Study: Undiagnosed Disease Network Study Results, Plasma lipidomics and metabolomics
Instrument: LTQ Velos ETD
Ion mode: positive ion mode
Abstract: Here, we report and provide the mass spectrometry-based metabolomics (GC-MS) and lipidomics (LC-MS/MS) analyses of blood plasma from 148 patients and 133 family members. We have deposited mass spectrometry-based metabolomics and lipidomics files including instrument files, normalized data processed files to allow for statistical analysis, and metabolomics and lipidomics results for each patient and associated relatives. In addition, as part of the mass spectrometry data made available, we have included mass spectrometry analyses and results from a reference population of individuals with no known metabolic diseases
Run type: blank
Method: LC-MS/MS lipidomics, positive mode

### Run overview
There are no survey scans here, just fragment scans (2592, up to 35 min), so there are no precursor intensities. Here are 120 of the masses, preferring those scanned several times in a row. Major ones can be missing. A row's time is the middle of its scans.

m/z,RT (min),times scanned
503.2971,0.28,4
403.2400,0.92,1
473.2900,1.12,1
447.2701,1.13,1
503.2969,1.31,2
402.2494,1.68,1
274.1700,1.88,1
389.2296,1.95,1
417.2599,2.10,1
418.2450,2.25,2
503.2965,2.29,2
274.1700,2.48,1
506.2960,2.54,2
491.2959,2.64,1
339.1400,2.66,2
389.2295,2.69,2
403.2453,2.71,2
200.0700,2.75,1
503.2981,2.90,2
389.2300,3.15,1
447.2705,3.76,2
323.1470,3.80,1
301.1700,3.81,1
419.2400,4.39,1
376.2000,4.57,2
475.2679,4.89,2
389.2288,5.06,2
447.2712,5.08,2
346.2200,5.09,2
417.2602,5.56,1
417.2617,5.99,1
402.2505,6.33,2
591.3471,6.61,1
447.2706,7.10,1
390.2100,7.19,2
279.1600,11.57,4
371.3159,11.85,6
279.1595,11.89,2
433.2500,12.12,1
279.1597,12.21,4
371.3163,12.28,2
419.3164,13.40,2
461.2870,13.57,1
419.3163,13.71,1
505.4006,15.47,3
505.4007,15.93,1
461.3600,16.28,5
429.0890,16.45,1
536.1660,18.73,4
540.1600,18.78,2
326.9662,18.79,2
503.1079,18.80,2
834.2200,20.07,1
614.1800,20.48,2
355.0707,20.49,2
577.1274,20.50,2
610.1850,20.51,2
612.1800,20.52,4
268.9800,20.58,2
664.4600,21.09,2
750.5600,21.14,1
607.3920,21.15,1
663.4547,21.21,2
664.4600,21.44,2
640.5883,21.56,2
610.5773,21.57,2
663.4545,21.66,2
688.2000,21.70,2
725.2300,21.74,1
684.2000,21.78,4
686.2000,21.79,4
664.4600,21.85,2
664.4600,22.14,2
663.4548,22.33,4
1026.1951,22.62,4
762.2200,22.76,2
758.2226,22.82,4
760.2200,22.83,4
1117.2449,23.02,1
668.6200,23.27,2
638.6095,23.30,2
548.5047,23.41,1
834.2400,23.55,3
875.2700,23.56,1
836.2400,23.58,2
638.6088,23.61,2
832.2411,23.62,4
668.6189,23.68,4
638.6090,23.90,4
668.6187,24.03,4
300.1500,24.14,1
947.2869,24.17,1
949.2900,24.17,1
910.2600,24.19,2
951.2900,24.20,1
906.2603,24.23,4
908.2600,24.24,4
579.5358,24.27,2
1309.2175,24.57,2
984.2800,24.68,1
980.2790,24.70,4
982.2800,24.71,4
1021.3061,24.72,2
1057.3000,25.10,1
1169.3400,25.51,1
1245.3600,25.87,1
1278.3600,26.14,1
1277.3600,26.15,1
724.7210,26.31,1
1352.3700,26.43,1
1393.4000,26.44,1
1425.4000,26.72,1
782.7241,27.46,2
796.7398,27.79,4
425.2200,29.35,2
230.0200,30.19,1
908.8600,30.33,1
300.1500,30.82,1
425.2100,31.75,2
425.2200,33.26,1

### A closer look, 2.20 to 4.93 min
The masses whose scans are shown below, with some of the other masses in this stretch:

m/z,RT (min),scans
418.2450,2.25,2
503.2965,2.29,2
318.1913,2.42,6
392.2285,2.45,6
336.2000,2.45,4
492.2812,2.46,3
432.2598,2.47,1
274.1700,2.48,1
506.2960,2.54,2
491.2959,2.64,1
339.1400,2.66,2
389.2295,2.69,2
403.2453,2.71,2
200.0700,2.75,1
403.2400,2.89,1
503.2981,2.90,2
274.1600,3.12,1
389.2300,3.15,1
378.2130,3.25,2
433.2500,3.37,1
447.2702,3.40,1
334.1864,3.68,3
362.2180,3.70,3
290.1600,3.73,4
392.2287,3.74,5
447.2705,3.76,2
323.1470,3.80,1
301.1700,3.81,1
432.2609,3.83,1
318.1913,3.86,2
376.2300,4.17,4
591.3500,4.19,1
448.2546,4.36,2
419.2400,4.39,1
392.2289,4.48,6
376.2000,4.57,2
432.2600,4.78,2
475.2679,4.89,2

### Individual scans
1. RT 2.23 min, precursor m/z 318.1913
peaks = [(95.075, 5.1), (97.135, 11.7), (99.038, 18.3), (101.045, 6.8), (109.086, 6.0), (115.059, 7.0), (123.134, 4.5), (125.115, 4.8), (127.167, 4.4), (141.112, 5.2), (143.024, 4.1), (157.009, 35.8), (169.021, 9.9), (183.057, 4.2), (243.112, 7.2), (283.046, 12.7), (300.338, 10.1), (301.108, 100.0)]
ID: Composition C15H28NO6+; not identified further. A better scan would help confirm this. Much of the strong signal is not assigned to this ion.

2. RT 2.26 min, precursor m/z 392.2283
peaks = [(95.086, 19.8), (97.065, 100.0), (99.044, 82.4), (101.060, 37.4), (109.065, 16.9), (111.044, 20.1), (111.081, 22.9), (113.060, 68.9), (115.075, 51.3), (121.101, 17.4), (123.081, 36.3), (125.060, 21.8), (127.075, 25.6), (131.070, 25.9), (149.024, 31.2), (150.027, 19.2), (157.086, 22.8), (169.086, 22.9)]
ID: Tentative composition C18H34NO8+. Confidence 0.64.
Peak assignments:
m/z 95.086 C7H11+
m/z 97.065 C6H9O+
m/z 99.044 C5H7O2+
m/z 101.060 C5H9O2+
m/z 109.065 C7H9O+
m/z 111.044 C6H7O2+
m/z 111.081 C7H11O+
m/z 113.060 C6H9O2+
m/z 115.075 C6H11O2+
m/z 121.101 C9H13+
m/z 123.081 C8H11O+
m/z 125.060 C7H9O2+
m/z 127.075 C7H11O2+
m/z 131.070 C6H11O3+
m/z 149.024 C8H5O3+
m/z 157.086 C8H13O3+
m/z 169.086 C9H13O3+

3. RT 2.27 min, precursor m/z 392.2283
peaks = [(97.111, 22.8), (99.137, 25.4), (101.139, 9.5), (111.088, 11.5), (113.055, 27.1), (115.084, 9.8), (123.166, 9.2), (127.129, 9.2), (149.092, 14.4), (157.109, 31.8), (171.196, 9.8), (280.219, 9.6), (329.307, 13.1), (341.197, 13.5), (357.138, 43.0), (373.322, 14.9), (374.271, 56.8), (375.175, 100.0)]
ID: Tentative composition C18H34NO8+. A better scan would help confirm this. Much of the strong signal is not assigned to this ion.

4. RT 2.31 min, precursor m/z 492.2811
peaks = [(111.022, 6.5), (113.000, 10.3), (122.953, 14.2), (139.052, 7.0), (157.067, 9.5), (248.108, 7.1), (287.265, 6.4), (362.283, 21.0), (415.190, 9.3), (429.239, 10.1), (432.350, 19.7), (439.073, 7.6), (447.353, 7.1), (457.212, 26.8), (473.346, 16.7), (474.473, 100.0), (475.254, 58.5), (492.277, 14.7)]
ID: Composition C23H42NO10+; not identified further. A better scan would help confirm this. Much of the strong signal is not assigned to this ion.

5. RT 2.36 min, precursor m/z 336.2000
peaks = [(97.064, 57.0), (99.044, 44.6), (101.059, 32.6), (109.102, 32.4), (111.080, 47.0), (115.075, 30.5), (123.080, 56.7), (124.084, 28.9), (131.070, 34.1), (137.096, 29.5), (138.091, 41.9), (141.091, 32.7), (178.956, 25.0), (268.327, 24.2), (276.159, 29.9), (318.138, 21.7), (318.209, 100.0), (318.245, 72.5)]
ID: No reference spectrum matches. No confident formula. By mass alone: 141.091 C8H13O2+, 137.096 C9H13O+, 131.070 C6H11O3+, 123.080 C8H11O+, 115.075 C6H11O2+, 111.080 C7H11O+, 109.102 C8H13+, 99.044 C5H7O2+.

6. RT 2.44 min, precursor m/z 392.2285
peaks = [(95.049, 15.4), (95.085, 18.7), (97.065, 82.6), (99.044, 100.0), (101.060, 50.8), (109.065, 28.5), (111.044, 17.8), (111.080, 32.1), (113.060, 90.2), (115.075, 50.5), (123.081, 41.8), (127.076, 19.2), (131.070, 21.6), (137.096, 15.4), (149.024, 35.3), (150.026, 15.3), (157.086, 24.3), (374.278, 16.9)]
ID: Tentative composition C18H34NO8+. Confidence 0.64.
Peak assignments:
m/z 95.049 C6H7O+
m/z 95.085 C7H11+
m/z 97.065 C6H9O+
m/z 99.044 C5H7O2+
m/z 101.060 C5H9O2+
m/z 109.065 C7H9O+
m/z 111.044 C6H7O2+
m/z 111.080 C7H11O+
m/z 113.060 C6H9O2+
m/z 115.075 C6H11O2+
m/z 123.081 C8H11O+
m/z 127.076 C7H11O2+
m/z 131.070 C6H11O3+
m/z 137.096 C9H13O+
m/z 149.024 C8H5O3+
m/z 157.086 C8H13O3+

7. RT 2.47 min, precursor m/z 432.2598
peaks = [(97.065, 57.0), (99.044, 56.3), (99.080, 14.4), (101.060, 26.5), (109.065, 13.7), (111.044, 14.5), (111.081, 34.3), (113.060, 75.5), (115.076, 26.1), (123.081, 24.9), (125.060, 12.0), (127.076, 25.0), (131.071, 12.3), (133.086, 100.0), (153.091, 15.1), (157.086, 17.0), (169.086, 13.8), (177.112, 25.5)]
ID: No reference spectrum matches. Ranked ion formulas (unconfirmed): C21H38NO8+ 0.85. If right, neutral C21H34O8, [M+NH4]+. If C21H38NO8+: peaks explained: 177.112 C8H17O4+, 169.086 C9H13O3+, 157.086 C8H13O3+, 153.091 C9H13O2+, 133.086 C6H13O3+, 131.071 C6H11O3+, 127.076 C7H11O2+, 125.060 C7H9O2+, 123.081 C8H11O+, 115.076 C6H11O2+, 113.060 C6H9O2+, 111.081 C7H11O+, 111.044 C6H7O2+, 109.065 C7H9O+, 101.060 C5H9O2+, 99.080 C6H11O+, 99.044 C5H7O2+, 97.065 C6H9O+.

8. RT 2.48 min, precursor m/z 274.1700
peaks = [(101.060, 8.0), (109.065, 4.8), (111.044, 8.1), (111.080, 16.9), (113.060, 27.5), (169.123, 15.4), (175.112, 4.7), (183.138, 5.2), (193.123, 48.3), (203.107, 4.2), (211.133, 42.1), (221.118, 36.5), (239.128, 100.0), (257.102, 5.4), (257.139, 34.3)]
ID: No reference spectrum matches. No confident formula. By mass alone: 111.080 C7H11O+.

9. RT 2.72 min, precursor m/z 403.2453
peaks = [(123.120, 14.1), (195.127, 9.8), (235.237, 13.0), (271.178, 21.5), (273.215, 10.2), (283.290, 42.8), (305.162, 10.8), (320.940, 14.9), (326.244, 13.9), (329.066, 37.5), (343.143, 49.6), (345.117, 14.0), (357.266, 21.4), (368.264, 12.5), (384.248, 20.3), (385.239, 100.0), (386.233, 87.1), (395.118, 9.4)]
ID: Tentative composition C22H36NaO5+. Much of the strong signal is not assigned to this ion.

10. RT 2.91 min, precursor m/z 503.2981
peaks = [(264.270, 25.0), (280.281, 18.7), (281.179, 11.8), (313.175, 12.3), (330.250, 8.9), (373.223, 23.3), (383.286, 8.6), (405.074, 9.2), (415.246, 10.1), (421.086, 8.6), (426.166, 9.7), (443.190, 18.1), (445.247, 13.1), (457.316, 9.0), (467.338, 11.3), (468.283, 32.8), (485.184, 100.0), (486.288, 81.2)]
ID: Tentative composition C27H44NaO7+.

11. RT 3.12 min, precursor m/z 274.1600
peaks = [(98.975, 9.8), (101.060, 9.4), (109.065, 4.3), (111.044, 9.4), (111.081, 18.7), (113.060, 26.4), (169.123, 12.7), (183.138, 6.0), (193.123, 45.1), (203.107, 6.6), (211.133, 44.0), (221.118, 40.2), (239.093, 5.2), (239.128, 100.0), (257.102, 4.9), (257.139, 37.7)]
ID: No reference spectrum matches. No confident formula. By mass alone: 169.123 C10H17O2+, 113.060 C6H9O2+, 111.081 C7H11O+, 111.044 C6H7O2+, 101.060 C5H9O2+.

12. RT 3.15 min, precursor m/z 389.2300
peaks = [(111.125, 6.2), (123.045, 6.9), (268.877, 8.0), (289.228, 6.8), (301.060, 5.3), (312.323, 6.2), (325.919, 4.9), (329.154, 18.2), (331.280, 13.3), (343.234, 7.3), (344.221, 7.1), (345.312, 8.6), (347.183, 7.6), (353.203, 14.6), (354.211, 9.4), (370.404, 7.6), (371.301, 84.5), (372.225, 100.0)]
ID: Tentative composition C21H34NaO5+. A better scan would help confirm this.

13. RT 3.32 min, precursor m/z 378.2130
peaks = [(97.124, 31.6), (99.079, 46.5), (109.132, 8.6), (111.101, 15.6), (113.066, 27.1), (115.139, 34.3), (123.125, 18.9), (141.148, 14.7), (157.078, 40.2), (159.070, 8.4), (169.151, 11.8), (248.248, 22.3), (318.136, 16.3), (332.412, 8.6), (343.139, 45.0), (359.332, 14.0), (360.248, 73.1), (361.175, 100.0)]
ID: Tentative composition C17H32NO8+. A better scan would help confirm this. Much of the strong signal is not assigned to this ion.

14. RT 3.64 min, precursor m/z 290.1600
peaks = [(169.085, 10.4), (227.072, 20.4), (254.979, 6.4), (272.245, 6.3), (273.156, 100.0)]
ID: Composition C13H24NO6+; not identified further. A better scan would help confirm this.

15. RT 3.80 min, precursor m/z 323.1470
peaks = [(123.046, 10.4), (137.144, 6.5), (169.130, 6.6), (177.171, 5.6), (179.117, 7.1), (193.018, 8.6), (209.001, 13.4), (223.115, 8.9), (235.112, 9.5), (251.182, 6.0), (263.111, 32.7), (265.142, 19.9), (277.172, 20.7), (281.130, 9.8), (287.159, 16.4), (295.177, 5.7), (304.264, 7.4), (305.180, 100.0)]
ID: Tentative composition C15H24NaO6+. Another ion of the same compound would help confirm this. Much of the strong signal is not assigned to this ion.

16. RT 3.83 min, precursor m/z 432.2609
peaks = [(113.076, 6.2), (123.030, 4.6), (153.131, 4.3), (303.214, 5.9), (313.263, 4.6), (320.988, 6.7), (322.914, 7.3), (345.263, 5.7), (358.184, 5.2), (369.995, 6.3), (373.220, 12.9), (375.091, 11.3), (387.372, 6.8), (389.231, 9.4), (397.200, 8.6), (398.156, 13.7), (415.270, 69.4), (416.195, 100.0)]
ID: Tentative composition C21H38NO8+. A better scan would help confirm this. Much of the strong signal is not assigned to this ion.

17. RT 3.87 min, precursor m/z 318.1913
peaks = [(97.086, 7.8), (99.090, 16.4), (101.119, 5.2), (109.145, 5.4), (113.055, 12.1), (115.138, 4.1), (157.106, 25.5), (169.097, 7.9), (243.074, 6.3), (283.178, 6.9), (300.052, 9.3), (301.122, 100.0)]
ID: Composition C15H28NO6+; not identified further. A better scan would help confirm this. Much of the strong signal is not assigned to this ion.

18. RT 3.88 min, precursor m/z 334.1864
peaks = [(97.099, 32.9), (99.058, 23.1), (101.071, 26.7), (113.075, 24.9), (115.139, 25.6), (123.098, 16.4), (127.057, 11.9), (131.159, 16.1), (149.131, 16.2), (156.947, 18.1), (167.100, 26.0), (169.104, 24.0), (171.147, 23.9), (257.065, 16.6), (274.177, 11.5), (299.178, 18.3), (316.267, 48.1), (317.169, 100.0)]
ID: Composition C15H28NO7+; not identified further. A better scan would help confirm this. Much of the strong signal is not assigned to this ion.

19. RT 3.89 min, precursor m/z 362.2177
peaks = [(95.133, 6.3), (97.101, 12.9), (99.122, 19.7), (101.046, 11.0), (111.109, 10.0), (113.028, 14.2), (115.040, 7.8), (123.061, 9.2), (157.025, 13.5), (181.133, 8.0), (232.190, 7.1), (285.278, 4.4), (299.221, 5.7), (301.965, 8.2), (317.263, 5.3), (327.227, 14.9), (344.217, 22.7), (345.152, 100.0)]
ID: Composition C17H32NO7+; not identified further. A better scan would help confirm this. Much of the strong signal is not assigned to this ion.

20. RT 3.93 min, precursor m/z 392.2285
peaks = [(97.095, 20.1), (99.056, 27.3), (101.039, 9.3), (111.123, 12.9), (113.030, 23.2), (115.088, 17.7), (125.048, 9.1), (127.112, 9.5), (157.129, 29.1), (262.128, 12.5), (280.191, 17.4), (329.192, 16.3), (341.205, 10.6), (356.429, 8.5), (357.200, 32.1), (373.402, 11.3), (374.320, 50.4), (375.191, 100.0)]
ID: Tentative composition C18H34NO8+. A better scan would help confirm this. Much of the strong signal is not assigned to this ion.

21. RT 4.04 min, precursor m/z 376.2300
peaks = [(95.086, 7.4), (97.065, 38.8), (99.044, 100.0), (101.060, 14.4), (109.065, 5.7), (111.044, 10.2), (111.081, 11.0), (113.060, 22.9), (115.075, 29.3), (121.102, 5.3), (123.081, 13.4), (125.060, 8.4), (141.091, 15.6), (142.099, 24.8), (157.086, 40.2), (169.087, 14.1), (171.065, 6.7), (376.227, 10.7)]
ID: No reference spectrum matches. Ranked ion formulas (unconfirmed): C16H35NNaO7+ 0.78. If right, neutral C16H35NO7, [M+Na]+. If C16H35NNaO7+: fragments: 171.065 C8H11O4+, 169.087 C9H13O3+, 157.086 C8H13O3+, 141.091 C8H13O2+, 125.060 C7H9O2+, 123.081 C8H11O+, 121.102 C9H13+, 115.075 C6H11O2+, 113.060 C6H9O2+, 111.081 C7H11O+, 111.044 C6H7O2+, 109.065 C7H9O+, 101.060 C5H9O2+, 99.044 C5H7O2+, 97.065 C6H9O+, 95.086 C7H11+.

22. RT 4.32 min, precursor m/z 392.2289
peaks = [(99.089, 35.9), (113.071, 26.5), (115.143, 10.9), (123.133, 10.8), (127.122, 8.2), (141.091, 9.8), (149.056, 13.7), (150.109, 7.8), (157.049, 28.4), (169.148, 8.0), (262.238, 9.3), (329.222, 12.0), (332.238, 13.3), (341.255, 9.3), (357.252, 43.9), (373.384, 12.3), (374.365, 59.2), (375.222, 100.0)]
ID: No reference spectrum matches. No confident formula. By mass alone: 141.091 C8H13O2+, 113.071 C5H9N2O+.

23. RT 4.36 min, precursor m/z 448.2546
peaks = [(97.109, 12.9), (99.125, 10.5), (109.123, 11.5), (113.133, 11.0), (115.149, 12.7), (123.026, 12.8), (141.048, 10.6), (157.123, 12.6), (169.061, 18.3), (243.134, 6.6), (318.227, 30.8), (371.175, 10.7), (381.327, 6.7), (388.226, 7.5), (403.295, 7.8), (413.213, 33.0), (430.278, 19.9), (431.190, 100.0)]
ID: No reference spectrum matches. No confident formula. By mass alone: 169.061 C7H9N2O3+, 115.149 C8H19+, 113.133 C8H17+.

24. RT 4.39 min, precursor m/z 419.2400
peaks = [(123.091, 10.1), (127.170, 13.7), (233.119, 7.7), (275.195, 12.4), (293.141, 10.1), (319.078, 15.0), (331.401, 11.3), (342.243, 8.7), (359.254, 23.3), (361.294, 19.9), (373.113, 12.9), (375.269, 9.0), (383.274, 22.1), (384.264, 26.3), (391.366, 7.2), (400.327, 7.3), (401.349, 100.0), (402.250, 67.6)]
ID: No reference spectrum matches. No confident formula. By mass alone: 123.091 C7H11N2+.

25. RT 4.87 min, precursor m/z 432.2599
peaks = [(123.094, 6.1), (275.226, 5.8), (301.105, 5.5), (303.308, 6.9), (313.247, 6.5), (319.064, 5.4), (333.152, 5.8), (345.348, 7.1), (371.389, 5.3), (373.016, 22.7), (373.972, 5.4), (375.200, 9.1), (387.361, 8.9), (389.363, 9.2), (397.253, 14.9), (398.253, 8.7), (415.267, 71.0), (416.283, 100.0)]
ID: Tentative composition C21H38NO8+. A better scan would help confirm this. Much of the strong signal is not assigned to this ion.

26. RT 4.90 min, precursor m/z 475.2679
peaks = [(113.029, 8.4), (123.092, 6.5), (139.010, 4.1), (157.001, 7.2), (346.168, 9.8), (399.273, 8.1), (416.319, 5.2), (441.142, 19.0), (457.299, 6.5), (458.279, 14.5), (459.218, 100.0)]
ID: Tentative composition C25H40NaO7+. A better scan would help confirm this. Much of the strong signal is not assigned to this ion.

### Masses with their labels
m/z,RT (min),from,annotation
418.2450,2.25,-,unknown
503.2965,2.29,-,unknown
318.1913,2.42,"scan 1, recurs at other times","probably C15H28NO6+ (the spectrum may be mixed) (perhaps background, or a peak's tail)"
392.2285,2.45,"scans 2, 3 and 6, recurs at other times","tentatively C18H34NO8+ (perhaps background, or a peak's tail)"
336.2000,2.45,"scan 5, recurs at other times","unknown (perhaps background, or a peak's tail)"
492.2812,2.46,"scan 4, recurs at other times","probably C23H42NO10+ (the spectrum may be mixed) (perhaps background, or a peak's tail)"
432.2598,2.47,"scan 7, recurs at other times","unknown (perhaps background, or a peak's tail)"
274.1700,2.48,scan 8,unknown
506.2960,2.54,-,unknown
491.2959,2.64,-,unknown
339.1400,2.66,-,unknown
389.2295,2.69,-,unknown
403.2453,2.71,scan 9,tentatively C22H36NaO5+ (the spectrum may be mixed)
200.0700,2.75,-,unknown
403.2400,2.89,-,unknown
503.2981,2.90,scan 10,tentatively C27H44NaO7+
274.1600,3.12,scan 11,unknown
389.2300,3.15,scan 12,tentatively C21H34NaO5+
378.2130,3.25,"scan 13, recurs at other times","tentatively C17H32NO8+ (the spectrum may be mixed) (perhaps background, or a peak's tail)"
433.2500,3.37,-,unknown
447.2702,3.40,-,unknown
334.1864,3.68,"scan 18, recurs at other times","probably C15H28NO7+ (the spectrum may be mixed) (perhaps background, or a peak's tail)"
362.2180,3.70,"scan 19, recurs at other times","probably C17H32NO7+ (the spectrum may be mixed) (perhaps background, or a peak's tail)"
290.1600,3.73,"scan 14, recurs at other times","probably C13H24NO6+ (perhaps background, or a peak's tail)"
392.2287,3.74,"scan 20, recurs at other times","tentatively C18H34NO8+ (the spectrum may be mixed) (perhaps background, or a peak's tail)"
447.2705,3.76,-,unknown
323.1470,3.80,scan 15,tentatively C15H24NaO6+ (the spectrum may be mixed)
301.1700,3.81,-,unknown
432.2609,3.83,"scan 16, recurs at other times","tentatively C21H38NO8+ (the spectrum may be mixed) (perhaps background, or a peak's tail)"
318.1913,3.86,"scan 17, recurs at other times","probably C15H28NO6+ (the spectrum may be mixed) (perhaps background, or a peak's tail)"
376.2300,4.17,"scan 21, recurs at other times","unknown (perhaps background, or a peak's tail)"
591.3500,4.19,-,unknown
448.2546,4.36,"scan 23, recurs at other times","unknown (perhaps background, or a peak's tail)"
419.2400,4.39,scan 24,unknown
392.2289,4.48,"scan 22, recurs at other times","unknown (perhaps background, or a peak's tail)"
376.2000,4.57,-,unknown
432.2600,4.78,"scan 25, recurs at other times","tentatively C21H38NO8+ (the spectrum may be mixed) (perhaps background, or a peak's tail)"
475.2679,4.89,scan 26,tentatively C25H40NaO7+ (the spectrum may be mixed)